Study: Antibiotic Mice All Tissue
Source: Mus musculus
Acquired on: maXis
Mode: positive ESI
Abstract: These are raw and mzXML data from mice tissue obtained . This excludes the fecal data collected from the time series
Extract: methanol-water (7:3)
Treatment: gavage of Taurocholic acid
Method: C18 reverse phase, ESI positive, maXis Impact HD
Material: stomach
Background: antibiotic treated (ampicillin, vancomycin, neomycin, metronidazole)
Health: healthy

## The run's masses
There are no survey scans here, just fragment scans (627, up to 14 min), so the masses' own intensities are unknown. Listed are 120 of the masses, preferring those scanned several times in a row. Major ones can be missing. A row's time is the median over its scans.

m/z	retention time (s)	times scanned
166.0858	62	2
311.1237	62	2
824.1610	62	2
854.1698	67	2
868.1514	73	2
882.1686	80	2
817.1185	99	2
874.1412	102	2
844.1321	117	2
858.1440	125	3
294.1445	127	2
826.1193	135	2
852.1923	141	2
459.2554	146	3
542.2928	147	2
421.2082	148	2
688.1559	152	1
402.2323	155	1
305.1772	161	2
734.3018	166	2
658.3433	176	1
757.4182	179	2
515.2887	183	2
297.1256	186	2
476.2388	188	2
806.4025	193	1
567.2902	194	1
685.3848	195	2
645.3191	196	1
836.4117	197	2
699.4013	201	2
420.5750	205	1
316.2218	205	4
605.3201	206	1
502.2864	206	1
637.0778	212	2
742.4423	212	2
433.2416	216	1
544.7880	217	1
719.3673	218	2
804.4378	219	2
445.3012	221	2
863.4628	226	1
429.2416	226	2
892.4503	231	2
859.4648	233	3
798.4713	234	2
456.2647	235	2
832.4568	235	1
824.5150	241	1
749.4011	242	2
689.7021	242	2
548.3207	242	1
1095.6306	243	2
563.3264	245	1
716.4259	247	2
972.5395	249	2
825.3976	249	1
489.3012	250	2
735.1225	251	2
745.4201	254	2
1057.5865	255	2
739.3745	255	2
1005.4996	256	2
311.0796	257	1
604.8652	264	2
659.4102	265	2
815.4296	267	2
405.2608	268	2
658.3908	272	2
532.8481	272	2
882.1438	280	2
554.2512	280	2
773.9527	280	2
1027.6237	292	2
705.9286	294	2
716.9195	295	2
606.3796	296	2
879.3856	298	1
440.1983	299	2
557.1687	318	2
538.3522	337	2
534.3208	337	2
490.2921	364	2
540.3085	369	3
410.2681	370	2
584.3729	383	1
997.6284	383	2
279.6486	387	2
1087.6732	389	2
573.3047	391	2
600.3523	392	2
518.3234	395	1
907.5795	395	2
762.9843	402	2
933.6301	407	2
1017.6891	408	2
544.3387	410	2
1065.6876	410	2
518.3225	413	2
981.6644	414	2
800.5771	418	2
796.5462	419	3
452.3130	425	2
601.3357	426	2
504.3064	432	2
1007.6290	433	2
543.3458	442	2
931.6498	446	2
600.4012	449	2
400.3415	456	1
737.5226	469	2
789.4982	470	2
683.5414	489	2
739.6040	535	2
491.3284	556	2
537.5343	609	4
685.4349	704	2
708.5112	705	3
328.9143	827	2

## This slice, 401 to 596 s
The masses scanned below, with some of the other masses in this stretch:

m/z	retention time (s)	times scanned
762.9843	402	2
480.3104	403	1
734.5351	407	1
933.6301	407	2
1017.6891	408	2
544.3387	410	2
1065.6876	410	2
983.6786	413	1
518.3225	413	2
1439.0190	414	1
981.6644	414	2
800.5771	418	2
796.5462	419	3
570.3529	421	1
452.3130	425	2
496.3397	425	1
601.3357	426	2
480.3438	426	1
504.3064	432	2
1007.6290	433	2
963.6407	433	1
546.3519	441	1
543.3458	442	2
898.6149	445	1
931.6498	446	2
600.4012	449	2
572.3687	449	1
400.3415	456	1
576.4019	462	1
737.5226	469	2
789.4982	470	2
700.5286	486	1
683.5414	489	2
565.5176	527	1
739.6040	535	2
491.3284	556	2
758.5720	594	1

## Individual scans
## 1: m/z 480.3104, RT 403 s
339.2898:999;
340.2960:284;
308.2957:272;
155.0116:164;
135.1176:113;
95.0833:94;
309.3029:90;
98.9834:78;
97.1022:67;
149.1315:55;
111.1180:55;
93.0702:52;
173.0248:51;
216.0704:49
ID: Level 3: LPE 18:1 | C23H46NO7P | [M+H]+.
Peaks:
  339.2898: C21H39O3+ (C2H8NO4P lost)
  308.2957: C20H38NO+ (C3H9O6P lost)
  149.1315: C11H17+
  135.1176: C10H15+
  98.9834: H4O4P+
  97.1022: C7H13+
  93.0702: C7H9+

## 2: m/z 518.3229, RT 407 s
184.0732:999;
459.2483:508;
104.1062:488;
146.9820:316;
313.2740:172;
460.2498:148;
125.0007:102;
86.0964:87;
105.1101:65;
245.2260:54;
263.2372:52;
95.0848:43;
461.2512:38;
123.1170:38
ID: The ion is C24H50NNaO7P+.
Peaks:
  459.2483: C21H41NaO7P+ (C3H9N lost)
  313.2740: C19H37O3+
  263.2372: C18H31O+
  245.2260: C18H29+
  146.9820: C2H5NaO4P+
  104.1062: C5H14NO+
  95.0848: C7H11+
  86.0964: C5H12N+

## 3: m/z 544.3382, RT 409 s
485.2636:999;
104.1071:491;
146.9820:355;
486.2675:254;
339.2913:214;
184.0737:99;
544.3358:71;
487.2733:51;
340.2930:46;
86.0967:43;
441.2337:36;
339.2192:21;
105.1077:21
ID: Likely formula C26H52NO7P ([M+Na]+, ion C26H52NNaO7P+).
Peaks:
  544.3358: C26H52NNaO7P+ (precursor)
  485.2636: C23H43NaO7P+ (C3H9N lost)
  146.9820: C2H5NaO4P+
  104.1071: C5H14NO+
  86.0967: C5H12N+

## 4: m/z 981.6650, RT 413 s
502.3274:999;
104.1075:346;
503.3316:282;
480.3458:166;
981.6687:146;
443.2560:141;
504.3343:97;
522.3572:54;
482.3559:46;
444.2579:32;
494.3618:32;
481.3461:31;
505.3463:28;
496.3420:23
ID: Tentatively the lipid LPC O-16:1 (C24H50NO6P, [2M+Na]+). Another ion of the same compound would help confirm this.
Peaks:
  981.6687: C48H100N2NaO12P2+ (precursor)
  104.1075: C5H14NO+

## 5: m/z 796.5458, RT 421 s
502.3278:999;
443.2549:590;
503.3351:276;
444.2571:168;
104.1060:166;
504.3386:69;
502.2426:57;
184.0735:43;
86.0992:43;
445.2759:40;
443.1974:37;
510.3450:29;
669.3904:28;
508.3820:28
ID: Tentatively the lipid PC 34:2;O (C42H80NO9P, [M+Na]+). The call may need more than this one scan.
Peaks:
  104.1060: C5H14NO+

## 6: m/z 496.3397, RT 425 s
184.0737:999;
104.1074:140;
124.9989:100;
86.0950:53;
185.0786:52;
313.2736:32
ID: Fragments are those of a lysophosphatidylcholine. Mass fits LPC 16:0, C24H50NO7P, as [M+H]+. The spectrum gives chain length, not branching or attachment site.
Peaks:
  184.0737: C5H15NO4P+
  124.9989: C2H6O4P+
  104.1074: C5H14NO+
  86.0950: C5H12N+

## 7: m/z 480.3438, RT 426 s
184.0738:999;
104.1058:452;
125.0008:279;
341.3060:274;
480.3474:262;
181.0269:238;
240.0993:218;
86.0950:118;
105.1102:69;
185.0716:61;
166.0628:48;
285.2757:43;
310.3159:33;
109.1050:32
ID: Likely formula C24H50NO6P ([M+H]+, ion C24H51NO6P+).
Peaks:
  480.3474: C24H51NO6P+ (precursor)
  341.3060: C21H41O3+ (C3H10NO3P lost)
  240.0993: C8H19NO5P+
  184.0738: C5H15NO4P+
  166.0628: C5H13NO3P+
  125.0008: C2H6O4P+
  104.1058: C5H14NO+
  86.0950: C5H12N+

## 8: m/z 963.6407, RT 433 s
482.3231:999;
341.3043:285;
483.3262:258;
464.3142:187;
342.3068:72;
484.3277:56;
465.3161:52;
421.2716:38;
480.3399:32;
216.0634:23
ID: The ion is C46H97N2O14P2+.
Peaks:
  341.3043: C21H41O3+

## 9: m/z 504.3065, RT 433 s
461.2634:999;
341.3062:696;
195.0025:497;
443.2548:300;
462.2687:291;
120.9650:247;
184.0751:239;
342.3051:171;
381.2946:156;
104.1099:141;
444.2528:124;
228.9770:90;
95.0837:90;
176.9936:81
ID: Level 3: C23H48NO7P | [M+Na]+ | LPE 18:0 or isomer.
Peaks:
  461.2634: C21H43NaO7P+ (C2H5N lost)
  443.2548: C21H41NaO6P+ (C2H7NO lost)
  381.2946: C21H42NaO4+ (C2H6NO3P lost)
  341.3062: C21H41O3+ (C2H7NNaO4P lost)
  195.0025: C3H9NaO6P+

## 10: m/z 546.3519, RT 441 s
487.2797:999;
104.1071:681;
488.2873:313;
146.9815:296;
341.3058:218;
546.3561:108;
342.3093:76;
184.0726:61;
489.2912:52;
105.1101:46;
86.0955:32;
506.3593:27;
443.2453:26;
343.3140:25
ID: Lipid LPC 18:0 (C26H54NO7P, [M+Na]+), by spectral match.
Peaks:
  546.3561: C26H54NNaO7P+ (precursor)
  487.2797: C23H45NaO7P+ (C3H9N lost)
  341.3058: C21H41O3+
  146.9815: C2H5NaO4P+
  104.1071: C5H14NO+
  86.0955: C5H12N+

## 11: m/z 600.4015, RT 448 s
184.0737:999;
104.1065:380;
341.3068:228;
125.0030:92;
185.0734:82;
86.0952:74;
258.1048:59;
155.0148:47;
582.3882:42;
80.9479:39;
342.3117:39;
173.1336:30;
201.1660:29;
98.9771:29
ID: [M+H]+ of LPC 24:4, C32H58NO7P (rule-based lipid annotation).
Peaks:
  582.3882: C32H57NO6P+ (H2O lost)
  184.0737: C5H15NO4P+
  104.1065: C5H14NO+
  86.0952: C5H12N+

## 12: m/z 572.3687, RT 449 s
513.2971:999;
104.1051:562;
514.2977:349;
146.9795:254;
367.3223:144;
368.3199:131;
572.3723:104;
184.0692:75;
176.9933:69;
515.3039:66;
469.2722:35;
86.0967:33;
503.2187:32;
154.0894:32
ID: Likely formula C28H56NO7P ([M+Na]+, ion C28H56NNaO7P+).
Peaks:
  572.3723: C28H56NNaO7P+ (precursor)
  513.2971: C25H47NaO7P+ (C3H9N lost)

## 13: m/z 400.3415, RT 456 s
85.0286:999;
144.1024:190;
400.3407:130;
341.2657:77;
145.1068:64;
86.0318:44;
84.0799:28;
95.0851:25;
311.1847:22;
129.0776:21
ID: acylcarnitine; CAR 16:0; C23H45NO4; [M+H]+. The spectrum gives chain length, not branching or attachment site.
Peaks:
  400.3407: C23H46NO4+ (precursor)
  341.2657: C20H37O4+ (C3H9N lost)
  144.1024: C7H14NO2+
  85.0286: C4H5O2+

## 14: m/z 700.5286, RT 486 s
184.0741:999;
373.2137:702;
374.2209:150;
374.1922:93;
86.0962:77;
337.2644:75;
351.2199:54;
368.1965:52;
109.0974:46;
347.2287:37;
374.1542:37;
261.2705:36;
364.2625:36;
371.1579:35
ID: Tentative composition C39H75NO7P+.
Peaks:
  368.1965: C19H31NO4P+
  86.0962: C5H12N+

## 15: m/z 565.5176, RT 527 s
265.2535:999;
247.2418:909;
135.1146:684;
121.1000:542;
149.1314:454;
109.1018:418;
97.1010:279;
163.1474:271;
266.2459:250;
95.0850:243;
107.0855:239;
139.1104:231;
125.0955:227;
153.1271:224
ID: The ion is C36H69O4+.
Peaks:
  265.2535: C18H33O+
  247.2418: C18H31+
  163.1474: C12H19+
  153.1271: C10H17O+
  149.1314: C11H17+
  139.1104: C9H15O+
  125.0955: C8H13O+
  121.1000: C9H13+
  109.1018: C8H13+
  107.0855: C8H11+
  97.1010: C7H13+
  95.0850: C7H11+

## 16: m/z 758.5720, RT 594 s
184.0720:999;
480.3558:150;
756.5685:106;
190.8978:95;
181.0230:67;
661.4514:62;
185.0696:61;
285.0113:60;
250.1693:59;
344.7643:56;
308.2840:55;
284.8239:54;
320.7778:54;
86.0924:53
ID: [M+H]+ of PC 34:2, C42H80NO8P (rule-based lipid annotation). Only the total of carbons and double bonds is known.
Peaks:
  184.0720: C5H15NO4P+

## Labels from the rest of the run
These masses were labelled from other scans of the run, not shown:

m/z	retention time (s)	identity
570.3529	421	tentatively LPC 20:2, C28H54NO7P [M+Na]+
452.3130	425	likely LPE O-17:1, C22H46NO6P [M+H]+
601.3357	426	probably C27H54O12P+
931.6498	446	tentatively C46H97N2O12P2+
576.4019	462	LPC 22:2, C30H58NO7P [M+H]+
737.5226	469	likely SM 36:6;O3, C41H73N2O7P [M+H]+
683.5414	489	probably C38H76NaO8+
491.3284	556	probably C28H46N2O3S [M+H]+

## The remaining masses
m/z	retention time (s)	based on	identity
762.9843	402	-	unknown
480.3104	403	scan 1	LPE 18:1, C23H46NO7P [M+H]+
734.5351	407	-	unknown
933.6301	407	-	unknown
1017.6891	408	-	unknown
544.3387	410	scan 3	probably C26H52NO7P [M+Na]+
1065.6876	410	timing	probably [2M+Na]+ of the molecule that gives 544.3387 (C26H52NO7P)
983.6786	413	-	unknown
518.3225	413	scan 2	C24H50NNaO7P+
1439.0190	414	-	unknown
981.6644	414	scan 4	tentatively LPC O-16:1, C24H50NO6P [2M+Na]+
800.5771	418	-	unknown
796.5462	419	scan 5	tentatively PC 34:2;O, C42H80NO9P [M+Na]+
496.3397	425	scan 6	LPC 16:0, C24H50NO7P [M+H]+
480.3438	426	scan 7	probably C24H50NO6P [M+H]+
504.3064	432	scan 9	tentatively LPE 18:0 or an isomer, C23H48NO7P [M+Na]+
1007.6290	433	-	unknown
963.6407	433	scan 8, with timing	probably [2M+H]+ of the molecule that gives 504.3064 (tentatively LPE 18:0 or an isomer)
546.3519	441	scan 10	putatively LPC 18:0, C26H54NO7P [M+Na]+
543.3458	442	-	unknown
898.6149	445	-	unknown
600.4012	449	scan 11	LPC 24:4, C32H58NO7P [M+H]+
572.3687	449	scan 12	probably C28H56NO7P [M+Na]+
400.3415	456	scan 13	CAR 16:0, C23H45NO4 [M+H]+
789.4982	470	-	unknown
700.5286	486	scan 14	tentatively C39H75NO7P+
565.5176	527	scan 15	C36H69O4+
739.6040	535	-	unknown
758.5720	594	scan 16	PC 34:2, C42H80NO8P [M+H]+

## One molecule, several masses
- At 410 s, 2 masses probably come from one molecule, C26H52NO7P: 544.3387 [M+Na]+ and 1065.6876 [2M+Na]+.
- At 432 s, 2 masses probably come from one molecule, tentatively LPE 18:0 or an isomer (C23H48NO7P): 504.3064 [M+Na]+ and 963.6407 [2M+H]+.